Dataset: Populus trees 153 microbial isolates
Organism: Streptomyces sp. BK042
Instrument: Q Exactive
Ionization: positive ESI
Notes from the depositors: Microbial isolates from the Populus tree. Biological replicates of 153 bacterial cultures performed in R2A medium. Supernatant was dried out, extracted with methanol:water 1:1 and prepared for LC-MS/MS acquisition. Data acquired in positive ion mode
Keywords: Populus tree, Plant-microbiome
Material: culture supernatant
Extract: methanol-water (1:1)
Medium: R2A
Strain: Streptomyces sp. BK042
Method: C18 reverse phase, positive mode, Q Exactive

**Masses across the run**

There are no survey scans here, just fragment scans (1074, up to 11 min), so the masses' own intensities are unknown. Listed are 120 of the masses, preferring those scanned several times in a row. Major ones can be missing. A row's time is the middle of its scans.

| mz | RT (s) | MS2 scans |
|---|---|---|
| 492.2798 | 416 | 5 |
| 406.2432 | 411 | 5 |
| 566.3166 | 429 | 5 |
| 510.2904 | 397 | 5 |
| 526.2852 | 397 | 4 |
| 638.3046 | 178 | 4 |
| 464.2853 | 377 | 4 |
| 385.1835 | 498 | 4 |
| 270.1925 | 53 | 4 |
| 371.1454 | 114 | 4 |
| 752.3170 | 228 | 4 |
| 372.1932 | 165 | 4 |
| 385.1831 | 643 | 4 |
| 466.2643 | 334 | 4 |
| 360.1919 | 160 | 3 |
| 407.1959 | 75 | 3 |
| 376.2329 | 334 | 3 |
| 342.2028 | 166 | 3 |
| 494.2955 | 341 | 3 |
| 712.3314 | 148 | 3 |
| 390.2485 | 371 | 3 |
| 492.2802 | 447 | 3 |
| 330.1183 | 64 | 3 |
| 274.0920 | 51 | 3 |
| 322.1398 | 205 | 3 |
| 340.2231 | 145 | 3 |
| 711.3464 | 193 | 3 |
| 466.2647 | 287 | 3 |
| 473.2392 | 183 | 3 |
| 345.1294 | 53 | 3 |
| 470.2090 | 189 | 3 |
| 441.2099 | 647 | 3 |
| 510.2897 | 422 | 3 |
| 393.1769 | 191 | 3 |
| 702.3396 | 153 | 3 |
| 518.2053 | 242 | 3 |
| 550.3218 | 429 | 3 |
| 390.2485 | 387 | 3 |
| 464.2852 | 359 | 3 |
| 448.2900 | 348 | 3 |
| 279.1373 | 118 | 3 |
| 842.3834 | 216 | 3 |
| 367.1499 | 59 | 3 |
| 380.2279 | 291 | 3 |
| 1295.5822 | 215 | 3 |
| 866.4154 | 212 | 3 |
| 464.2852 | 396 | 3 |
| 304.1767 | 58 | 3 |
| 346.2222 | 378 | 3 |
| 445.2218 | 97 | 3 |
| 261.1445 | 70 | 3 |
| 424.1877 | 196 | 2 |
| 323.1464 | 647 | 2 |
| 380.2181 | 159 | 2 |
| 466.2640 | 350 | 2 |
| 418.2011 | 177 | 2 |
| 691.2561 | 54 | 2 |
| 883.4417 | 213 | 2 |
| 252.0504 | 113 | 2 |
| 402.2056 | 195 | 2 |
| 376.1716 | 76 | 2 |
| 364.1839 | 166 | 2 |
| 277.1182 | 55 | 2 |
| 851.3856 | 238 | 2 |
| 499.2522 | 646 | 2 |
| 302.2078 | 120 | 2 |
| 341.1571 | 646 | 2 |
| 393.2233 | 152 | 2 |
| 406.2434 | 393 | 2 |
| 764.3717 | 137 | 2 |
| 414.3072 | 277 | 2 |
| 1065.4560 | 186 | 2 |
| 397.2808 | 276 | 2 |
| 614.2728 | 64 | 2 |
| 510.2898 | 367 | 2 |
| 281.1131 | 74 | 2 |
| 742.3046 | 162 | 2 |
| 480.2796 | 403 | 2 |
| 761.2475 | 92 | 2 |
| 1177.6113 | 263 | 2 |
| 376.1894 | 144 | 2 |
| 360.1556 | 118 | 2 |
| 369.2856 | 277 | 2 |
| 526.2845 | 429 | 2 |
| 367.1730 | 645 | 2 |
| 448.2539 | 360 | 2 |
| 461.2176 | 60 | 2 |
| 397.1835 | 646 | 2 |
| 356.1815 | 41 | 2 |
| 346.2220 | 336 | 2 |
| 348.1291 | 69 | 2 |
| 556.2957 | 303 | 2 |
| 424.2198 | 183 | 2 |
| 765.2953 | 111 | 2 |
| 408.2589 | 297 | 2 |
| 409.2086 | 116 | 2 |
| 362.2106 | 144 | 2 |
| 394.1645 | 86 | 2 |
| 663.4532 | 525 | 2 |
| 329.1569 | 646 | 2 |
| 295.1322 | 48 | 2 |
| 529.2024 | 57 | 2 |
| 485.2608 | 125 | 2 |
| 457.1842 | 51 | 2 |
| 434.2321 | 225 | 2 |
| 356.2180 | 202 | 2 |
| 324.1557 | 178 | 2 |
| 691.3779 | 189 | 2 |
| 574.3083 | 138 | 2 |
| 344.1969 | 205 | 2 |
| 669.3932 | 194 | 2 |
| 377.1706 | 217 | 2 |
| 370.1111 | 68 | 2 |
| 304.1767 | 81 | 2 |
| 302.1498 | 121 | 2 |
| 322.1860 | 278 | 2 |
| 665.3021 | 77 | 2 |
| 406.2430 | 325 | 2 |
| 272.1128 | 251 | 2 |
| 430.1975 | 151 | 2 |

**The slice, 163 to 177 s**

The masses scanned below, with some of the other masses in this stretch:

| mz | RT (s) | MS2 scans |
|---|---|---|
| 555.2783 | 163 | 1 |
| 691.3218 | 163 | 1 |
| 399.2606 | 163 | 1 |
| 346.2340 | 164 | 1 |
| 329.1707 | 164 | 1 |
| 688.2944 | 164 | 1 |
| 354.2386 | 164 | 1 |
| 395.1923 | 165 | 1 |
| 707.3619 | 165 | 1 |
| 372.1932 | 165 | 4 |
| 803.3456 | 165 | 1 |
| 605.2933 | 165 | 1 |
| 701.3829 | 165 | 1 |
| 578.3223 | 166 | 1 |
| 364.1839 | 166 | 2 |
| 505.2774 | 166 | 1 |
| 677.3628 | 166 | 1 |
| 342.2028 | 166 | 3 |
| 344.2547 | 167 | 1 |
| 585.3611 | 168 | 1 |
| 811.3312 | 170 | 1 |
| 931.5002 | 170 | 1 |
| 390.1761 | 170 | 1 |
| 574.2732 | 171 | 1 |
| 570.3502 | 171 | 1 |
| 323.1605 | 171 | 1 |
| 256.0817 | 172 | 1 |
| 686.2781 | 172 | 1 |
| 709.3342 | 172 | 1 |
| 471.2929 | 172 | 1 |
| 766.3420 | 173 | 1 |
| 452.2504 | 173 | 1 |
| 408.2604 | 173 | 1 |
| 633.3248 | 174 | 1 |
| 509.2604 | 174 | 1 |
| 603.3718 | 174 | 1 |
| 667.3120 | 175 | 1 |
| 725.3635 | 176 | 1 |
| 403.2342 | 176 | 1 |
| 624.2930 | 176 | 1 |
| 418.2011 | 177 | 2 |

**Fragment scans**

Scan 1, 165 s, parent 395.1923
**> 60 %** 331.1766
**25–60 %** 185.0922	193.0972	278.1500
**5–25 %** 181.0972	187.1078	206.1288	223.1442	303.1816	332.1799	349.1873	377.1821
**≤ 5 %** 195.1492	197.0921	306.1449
Likely formula C18H26N4O6 ([M+H]+, ion C18H27N4O6+).
Peak formulas, by exact mass: 377.1821 C18H25N4O5+ (H2O lost); 349.1873 C17H25N4O4+ (CH2O2 lost); 331.1766 C17H23N4O3+ (CH2O2 + H2O lost); 306.1449 C15H20N3O4+ (C3H7NO2 lost); 278.1500 C14H20N3O3+; 223.1442 C12H19N2O2+; 206.1288 C11H16N3O+; 197.0921 C9H13N2O3+; 195.1492 C11H19N2O+; 193.0972 C10H13N2O2+; 187.1078 C8H15N2O3+; 185.0922 C8H13N2O3+; 181.0972 C9H13N2O2+

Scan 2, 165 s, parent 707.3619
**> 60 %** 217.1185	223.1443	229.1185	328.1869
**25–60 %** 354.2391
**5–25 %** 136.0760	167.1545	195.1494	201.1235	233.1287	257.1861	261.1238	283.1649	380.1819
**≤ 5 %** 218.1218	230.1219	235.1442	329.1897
Low-mass fragments fit 167.1545 C10H19N2+, 136.0760 C8H10NO+.

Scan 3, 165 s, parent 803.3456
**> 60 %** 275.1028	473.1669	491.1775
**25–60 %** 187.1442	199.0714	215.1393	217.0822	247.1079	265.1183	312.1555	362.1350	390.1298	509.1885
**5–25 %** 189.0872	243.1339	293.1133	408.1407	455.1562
No confident match or formula.

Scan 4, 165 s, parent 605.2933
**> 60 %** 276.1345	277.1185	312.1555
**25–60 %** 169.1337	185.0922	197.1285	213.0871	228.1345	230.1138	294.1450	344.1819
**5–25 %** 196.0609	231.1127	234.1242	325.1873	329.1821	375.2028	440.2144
Likely formula C28H40N6O9 ([M+H]+, ion C28H41N6O9+).
Possible structures for C28H40N6O9 [M+H]+ (probability): CC(C)C(NC(=O)C1CCCN1C(=O)C(N)CC(=O)O)C(=O)NC(CCC(N)=O)C(=O)NC(Cc1ccccc1)C(=O)O (in silico) (0.10); none of these (0.90)
Peak formulas, by exact mass: 440.2144 C19H30N5O7+; 344.1819 C15H26N3O6+; 312.1555 C14H22N3O5+; 294.1450 C14H20N3O4+; 277.1185 C14H17N2O4+; 276.1345 C14H18N3O3+; 234.1242 C12H16N3O2+; 231.1127 C13H15N2O2+; 230.1138 C9H16N3O4+; 228.1345 C10H18N3O3+; 213.0871 C9H13N2O4+; 197.1285 C10H17N2O2+; 196.0609 C9H10NO4+; 185.0922 C8H13N2O3+; 169.1337 C9H17N2O+

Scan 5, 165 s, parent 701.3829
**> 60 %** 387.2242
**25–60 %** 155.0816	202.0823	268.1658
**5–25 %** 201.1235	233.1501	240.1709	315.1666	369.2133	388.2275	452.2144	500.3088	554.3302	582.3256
Low-mass fragments fit 155.0816 C7H11N2O2+. Ranked ion formulas (unconfirmed): C39H50FN6O5+, score 0.26.

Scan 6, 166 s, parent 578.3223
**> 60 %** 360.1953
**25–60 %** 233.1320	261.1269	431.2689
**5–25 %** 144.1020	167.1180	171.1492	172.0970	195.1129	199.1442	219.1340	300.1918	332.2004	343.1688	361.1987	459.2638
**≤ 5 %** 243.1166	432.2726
Low-mass fragments fit 172.0970 C8H14NO3+, 171.1492 C9H19N2O+, 167.1180 C9H15N2O+, 144.1020 C7H14NO2+. Ranked ion formulas (unconfirmed): C33H44N3O6+, score 0.27.

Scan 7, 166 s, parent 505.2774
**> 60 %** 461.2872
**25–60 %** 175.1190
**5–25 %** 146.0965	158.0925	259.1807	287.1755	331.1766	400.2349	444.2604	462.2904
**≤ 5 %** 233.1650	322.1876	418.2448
Likely formula C24H36N6O6 ([M+H]+, ion C24H37N6O6+).
Peak formulas, by exact mass: 461.2872 C23H37N6O4+ (CO2 lost); 444.2604 C23H34N5O4+ (CH3NO2 lost); 418.2448 C21H32N5O4+ (C3H5NO2 lost); 400.2349 C21H30N5O3+; 331.1766 C17H23N4O3+; 322.1876 C15H24N5O3+; 287.1755 C17H23N2O2+; 259.1807 C16H23N2O+; 233.1650 C14H21N2O+; 175.1190 C6H15N4O2+; 158.0925 C6H12N3O2+; 146.0965 C10H12N+

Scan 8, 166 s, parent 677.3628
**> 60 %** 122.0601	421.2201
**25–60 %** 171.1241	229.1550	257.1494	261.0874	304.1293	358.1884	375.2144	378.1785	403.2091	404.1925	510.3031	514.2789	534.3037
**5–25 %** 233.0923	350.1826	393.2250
Low-mass fragments fit 171.1241 C7H15N4O+, 122.0601 C7H8NO+. Ranked ion formulas (unconfirmed): C31H49N8O9+, score 0.09.

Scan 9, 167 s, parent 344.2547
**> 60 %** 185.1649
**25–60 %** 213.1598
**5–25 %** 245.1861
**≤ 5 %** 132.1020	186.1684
[M+H]+ of C17H33N3O4; a weak lead is Ile-Val-Leu, CCC(C)C(N)C(=O)NC(C(=O)NC(CC(C)C)C(=O)O)C(C)C or something close to it. Class: Polypeptides.
Peak formulas, by exact mass: 245.1861 C12H25N2O3+ (C5H9NO lost); 213.1598 C11H21N2O2+; 185.1649 C10H21N2O+; 132.1020 C6H14NO2+

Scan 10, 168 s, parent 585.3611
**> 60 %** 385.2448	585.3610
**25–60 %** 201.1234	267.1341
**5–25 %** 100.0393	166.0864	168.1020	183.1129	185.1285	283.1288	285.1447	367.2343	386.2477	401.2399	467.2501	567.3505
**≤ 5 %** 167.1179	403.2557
C27H48N6O8, seen as [M+H]+. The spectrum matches dehydroxynocardamine, C1(=O)CCC(=O)NCCCCCNC(=O)CCC(=O)NCCCCCN(O)C(=O)CCC(=O)NCCCCCN1O (MSI level 2).
Peak formulas, by exact mass: 585.3610 precursor; 467.2501 C22H35N4O7+; 403.2557 C18H35N4O6+; 401.2399 C18H33N4O6+; 385.2448 C18H33N4O5+; 285.1447 C13H21N2O5+; 283.1288 C13H19N2O5+; 267.1341 C13H19N2O4+; 201.1234 C9H17N2O3+; 185.1285 C9H17N2O2+; 183.1129 C9H15N2O2+; 168.1020 C9H14NO2+; 167.1179 C9H15N2O+; 166.0864 C9H12NO2+; 100.0393 C4H6NO2+

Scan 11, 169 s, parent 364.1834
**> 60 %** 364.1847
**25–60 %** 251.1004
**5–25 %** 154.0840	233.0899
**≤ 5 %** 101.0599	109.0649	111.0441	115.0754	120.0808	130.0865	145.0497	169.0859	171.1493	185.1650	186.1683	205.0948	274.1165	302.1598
Best ion formula, uncertain: C16H27N3NaO5+. This scan alone may not settle the call.
Peak formulas, by exact mass: 364.1847 precursor; 274.1165 C12H17N3NaO3+ (C4H10O2 lost); 251.1004 C10H16N2NaO4+; 233.0899 C10H14N2NaO3+; 205.0948 C9H14N2NaO2+; 185.1650 C10H21N2O+; 171.1493 C9H19N2O+; 169.0859 C9H13O3+; 154.0840 C6H13NNaO2+; 145.0497 C6H9O4+; 130.0865 C6H12NO2+; 120.0808 C8H10N+; 115.0754 C6H11O2+; 111.0441 C6H7O2+; 109.0649 C7H9O+; 101.0599 C5H9O2+

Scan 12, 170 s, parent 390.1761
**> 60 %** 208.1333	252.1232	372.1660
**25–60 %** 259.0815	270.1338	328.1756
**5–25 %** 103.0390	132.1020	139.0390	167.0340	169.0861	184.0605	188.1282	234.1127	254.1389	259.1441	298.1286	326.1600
Composition C17H28NO9+; not identified further.
Peak formulas, by exact mass: 372.1660 C17H26NO8+ (H2O lost); 328.1756 C16H26NO6+ (CH2O3 lost); 326.1600 C16H24NO6+ (CH2O2 + H2O lost); 298.1286 C14H20NO6+ (C3H8O3 lost); 270.1338 C13H20NO5+; 259.0815 C11H15O7+; 254.1389 C13H20NO4+; 252.1232 C13H18NO4+; 208.1333 C12H18NO2+; 188.1282 C9H18NO3+; 184.0605 C8H10NO4+; 169.0861 C9H13O3+; 167.0340 C8H7O4+; 139.0390 C7H7O3+; 132.1020 C6H14NO2+; 103.0390 C4H7O3+

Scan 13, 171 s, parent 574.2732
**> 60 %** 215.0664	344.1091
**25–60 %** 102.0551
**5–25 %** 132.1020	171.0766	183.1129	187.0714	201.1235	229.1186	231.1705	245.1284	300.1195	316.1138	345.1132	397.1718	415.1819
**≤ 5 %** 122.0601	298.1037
Best ion formula, uncertain: C27H41N3NaO9+. This ion alone may not settle the call.
Peak formulas, by exact mass: 344.1091 C13H18N3O8+; 316.1138 C12H18N3O7+; 300.1195 C12H18N3O6+; 298.1037 C12H16N3O6+; 245.1284 C14H17N2O2+; 231.1705 C11H23N2O3+; 229.1186 C10H17N2O4+; 215.0664 C8H11N2O5+; 201.1235 C9H17N2O3+; 187.0714 C7H11N2O4+; 183.1129 C9H15N2O2+; 171.0766 C7H11N2O3+; 132.1020 C6H14NO2+; 122.0601 C7H8NO+; 102.0551 C4H8NO2+

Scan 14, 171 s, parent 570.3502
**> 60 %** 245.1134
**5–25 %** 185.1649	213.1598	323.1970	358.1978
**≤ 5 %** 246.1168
Likely formula C27H47N5O8 ([M+H]+, ion C27H48N5O8+).
Peak formulas, by exact mass: 358.1978 C16H28N3O6+; 323.1970 C17H27N2O4+; 245.1134 C10H17N2O5+; 213.1598 C11H21N2O2+; 185.1649 C10H21N2O+

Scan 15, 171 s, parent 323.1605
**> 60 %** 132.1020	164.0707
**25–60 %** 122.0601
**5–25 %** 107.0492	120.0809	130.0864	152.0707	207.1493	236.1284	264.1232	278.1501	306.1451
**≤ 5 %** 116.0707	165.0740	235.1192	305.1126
Likely formula C16H22N2O5 ([M+H]+, ion C16H23N2O5+).
Peak formulas, by exact mass: 264.1232 C14H18NO4+ (C2H5NO lost); 236.1284 C13H18NO3+ (C3H5NO2 lost); 207.1493 C12H19N2O+; 164.0707 C9H10NO2+; 152.0707 C8H10NO2+; 132.1020 C6H14NO2+; 130.0864 C6H12NO2+; 122.0601 C7H8NO+; 120.0809 C8H10N+; 116.0707 C5H10NO2+; 107.0492 C7H7O+

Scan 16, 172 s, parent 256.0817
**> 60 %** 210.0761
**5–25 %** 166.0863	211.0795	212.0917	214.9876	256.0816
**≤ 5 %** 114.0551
Likely formula C11H13NO6 ([M+H]+, ion C11H14NO6+). Class: Carboxylic acids and derivatives.
Peak formulas, by exact mass: 256.0816 precursor; 212.0917 C10H14NO4+ (CO2 lost); 210.0761 C10H12NO4+ (CH2O2 lost); 166.0863 C9H12NO2+ (C2H2O4 lost); 114.0551 C5H8NO2+

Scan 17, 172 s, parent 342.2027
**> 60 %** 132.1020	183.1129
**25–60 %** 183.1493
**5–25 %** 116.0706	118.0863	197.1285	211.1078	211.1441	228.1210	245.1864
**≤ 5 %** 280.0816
Likely formula C16H27N3O5 ([M+H]+, ion C16H28N3O5+).
Peak formulas, by exact mass: 245.1864 C12H25N2O3+ (C4H3NO2 lost); 211.1441 C11H19N2O2+; 211.1078 C10H15N2O3+; 197.1285 C10H17N2O2+; 183.1493 C10H19N2O+; 183.1129 C9H15N2O2+; 132.1020 C6H14NO2+; 118.0863 C5H12NO2+; 116.0706 C5H10NO2+

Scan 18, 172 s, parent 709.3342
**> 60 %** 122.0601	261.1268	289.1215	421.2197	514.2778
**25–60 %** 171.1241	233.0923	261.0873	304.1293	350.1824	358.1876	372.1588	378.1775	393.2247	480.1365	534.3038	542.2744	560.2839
Low-mass fragments fit 171.1241 C7H15N4O+, 122.0601 C7H8NO+.

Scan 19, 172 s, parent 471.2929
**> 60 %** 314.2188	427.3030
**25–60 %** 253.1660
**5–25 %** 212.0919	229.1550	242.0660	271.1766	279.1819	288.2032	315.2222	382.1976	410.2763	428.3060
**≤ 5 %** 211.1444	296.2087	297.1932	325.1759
Neutral losses: CO2 to 427.3030.

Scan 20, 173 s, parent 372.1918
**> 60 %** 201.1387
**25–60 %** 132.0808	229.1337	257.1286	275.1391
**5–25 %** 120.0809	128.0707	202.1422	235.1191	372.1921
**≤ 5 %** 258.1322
Likely formula C20H25N3O4 ([M+H]+, ion C20H26N3O4+).
Peak formulas, by exact mass: 372.1921 precursor; 275.1391 C15H19N2O3+ (C5H7NO lost); 257.1286 C15H17N2O2+; 229.1337 C14H17N2O+; 201.1387 C13H17N2+; 132.0808 C9H10N+; 128.0707 C6H10NO2+; 120.0809 C8H10N+

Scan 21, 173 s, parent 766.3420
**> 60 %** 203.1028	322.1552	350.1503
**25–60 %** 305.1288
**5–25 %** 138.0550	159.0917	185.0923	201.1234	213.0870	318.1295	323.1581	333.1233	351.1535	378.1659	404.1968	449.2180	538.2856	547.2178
Low-mass fragments fit 159.0917 C10H11N2+, 138.0550 C7H8NO2+.

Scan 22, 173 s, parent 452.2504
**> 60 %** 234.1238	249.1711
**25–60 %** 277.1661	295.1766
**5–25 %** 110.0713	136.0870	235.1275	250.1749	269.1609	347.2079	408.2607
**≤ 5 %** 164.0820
Best ion formula, uncertain: C21H34N5O6+.
Peak formulas, by exact mass: 408.2607 C20H34N5O4+ (CO2 lost); 347.2079 C18H27N4O3+; 295.1766 C14H23N4O3+; 277.1661 C14H21N4O2+; 269.1609 C12H21N4O3+; 249.1711 C13H21N4O+; 234.1238 C12H16N3O2+; 164.0820 C8H10N3O+; 136.0870 C7H10N3+; 110.0713 C5H8N3+

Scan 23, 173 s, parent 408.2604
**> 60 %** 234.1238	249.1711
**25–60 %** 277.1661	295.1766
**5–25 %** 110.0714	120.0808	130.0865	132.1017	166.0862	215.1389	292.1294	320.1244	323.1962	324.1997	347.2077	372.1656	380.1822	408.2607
Likely formula C20H33N5O4 ([M+H]+, ion C20H34N5O4+).
Peak formulas, by exact mass: 408.2607 precursor; 347.2077 C18H27N4O3+ (C2H7NO lost); 323.1962 C17H27N2O4+ (C3H7N3 lost); 295.1766 C14H23N4O3+; 292.1294 C14H18N3O4+; 277.1661 C14H21N4O2+; 249.1711 C13H21N4O+; 234.1238 C12H16N3O2+; 215.1389 C10H19N2O3+; 166.0862 C9H12NO2+; 132.1017 C6H14NO2+; 130.0865 C6H12NO2+; 120.0808 C8H10N+; 110.0714 C5H8N3+

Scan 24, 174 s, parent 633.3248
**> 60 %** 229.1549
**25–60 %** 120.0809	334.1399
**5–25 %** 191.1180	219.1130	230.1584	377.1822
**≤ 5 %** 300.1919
Low-mass fragments fit 120.0809 C8H10N+.

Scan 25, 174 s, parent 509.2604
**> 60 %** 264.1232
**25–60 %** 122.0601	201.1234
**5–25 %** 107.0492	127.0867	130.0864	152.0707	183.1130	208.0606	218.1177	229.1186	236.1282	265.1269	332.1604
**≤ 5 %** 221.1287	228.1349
Likely formula C24H36N4O8 ([M+H]+, ion C24H37N4O8+).
Peak formulas, by exact mass: 332.1604 C17H22N3O4+; 264.1232 C14H18NO4+; 236.1282 C13H18NO3+; 229.1186 C10H17N2O4+; 228.1349 C10H18N3O3+; 221.1287 C12H17N2O2+; 218.1177 C13H16NO2+; 208.0606 C10H10NO4+; 201.1234 C9H17N2O3+; 183.1130 C9H15N2O2+; 152.0707 C8H10NO2+; 130.0864 C6H12NO2+; 127.0867 C6H11N2O+; 122.0601 C7H8NO+; 107.0492 C7H7O+

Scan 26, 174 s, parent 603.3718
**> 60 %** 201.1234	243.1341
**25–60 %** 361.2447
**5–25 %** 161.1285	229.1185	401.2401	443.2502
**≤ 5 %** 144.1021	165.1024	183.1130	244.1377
Likely CC(=O)NCCCCCN(O)C(=O)CCC(=O)NCCCCCN(O)C(=O)CCC(=O)NCCCCCN(O)C(C)=O or a close isomer (C27H50N6O9, [M+H]+).
Possible structures for C27H50N6O9 [M+H]+ (probability): CC(=O)NCCCCCN(O)C(=O)CCC(=O)NCCCCCN(O)C(=O)CCC(=O)NCCCCCN(O)C(C)=O (0.19); none of these (0.81)
Peak formulas, by exact mass: 443.2502 C20H35N4O7+; 401.2401 C18H33N4O6+; 361.2447 C16H33N4O5+; 243.1341 C11H19N2O4+; 229.1185 C10H17N2O4+; 201.1234 C9H17N2O3+; 183.1130 C9H15N2O2+; 165.1024 C9H13N2O+; 161.1285 C7H17N2O2+; 144.1021 C7H14NO2+

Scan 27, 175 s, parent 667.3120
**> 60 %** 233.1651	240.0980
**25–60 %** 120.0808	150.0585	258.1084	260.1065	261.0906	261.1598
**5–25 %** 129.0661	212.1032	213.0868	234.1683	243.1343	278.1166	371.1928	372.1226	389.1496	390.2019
Likely formula C30H46N6O9S ([M+H]+, ion C30H47N6O9S+). Class: Carboxylic acids and derivatives.
Peak formulas, by exact mass: 389.1496 C15H25N4O6S+; 372.1226 C15H22N3O6S+; 371.1928 C16H27N4O6+; 278.1166 C10H20N3O4S+; 261.1598 C15H21N2O2+; 258.1084 C10H16N3O5+; 243.1343 C11H19N2O4+; 240.0980 C10H14N3O4+; 233.1651 C14H21N2O+; 213.0868 C9H13N2O4+; 212.1032 C9H14N3O3+; 150.0585 C5H12NO2S+; 129.0661 C5H9N2O2+; 120.0808 C8H10N+

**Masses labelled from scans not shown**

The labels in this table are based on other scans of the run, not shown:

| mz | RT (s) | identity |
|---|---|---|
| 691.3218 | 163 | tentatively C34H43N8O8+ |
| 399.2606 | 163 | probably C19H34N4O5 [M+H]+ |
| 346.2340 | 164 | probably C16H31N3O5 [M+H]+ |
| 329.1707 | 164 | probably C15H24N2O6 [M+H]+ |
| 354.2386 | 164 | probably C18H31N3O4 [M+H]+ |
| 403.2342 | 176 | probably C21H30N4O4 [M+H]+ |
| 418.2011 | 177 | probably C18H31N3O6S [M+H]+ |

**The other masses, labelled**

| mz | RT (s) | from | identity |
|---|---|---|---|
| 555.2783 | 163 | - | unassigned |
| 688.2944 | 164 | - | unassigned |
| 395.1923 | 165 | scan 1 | probably C18H26N4O6 [M+H]+ |
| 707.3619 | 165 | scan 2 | unassigned |
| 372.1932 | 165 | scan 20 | probably C20H25N3O4 [M+H]+ |
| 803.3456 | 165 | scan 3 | unassigned |
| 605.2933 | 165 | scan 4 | probably C28H40N6O9 [M+H]+ |
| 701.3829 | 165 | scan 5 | unassigned |
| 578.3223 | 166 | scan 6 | unassigned |
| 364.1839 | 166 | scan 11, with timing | probably [M+Na]+ of the molecule that gives 342.2028 (C16H27N3O5) |
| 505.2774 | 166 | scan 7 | probably C24H36N6O6 [M+H]+ |
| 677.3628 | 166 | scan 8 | unassigned |
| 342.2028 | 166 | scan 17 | probably C16H27N3O5 [M+H]+ |
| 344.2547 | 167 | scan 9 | tentatively Ile-Val-Leu or an isomer, C17H33N3O4 [M+H]+ |
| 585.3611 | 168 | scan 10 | putatively dehydroxynocardamine, C27H48N6O8 [M+H]+ |
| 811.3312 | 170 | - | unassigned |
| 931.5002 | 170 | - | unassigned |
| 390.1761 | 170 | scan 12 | C17H28NO9+ |
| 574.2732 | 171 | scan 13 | tentatively C27H41N3NaO9+ |
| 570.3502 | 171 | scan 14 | probably C27H47N5O8 [M+H]+ |
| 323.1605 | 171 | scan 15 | probably C16H22N2O5 [M+H]+ |
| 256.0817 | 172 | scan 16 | probably C11H13NO6 [M+H]+ |
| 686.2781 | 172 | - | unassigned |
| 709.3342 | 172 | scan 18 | unassigned |
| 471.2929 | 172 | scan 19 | unassigned |
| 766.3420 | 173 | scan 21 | unassigned |
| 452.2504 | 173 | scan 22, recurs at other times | tentatively C21H34N5O6+ (perhaps background, or a peak's tail) |
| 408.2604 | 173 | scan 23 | probably C20H33N5O4 [M+H]+ |
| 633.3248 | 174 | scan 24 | unassigned |
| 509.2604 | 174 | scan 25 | probably C24H36N4O8 [M+H]+ |
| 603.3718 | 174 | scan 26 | likely CC(=O)NCCCCCN(O)C(=O)CCC(=O)NCCCCCN(O)C(=O)CCC(=O)NCCCCCN(O)C(C)=O or an isomer, C27H50N6O9 [M+H]+ |
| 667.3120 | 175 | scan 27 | probably C30H46N6O9S [M+H]+ |
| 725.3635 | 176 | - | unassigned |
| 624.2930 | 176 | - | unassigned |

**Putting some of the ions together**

- At 166 s, 2 masses probably come from one molecule, C16H27N3O5: 342.2028 [M+H]+ and 364.1839 [M+Na]+.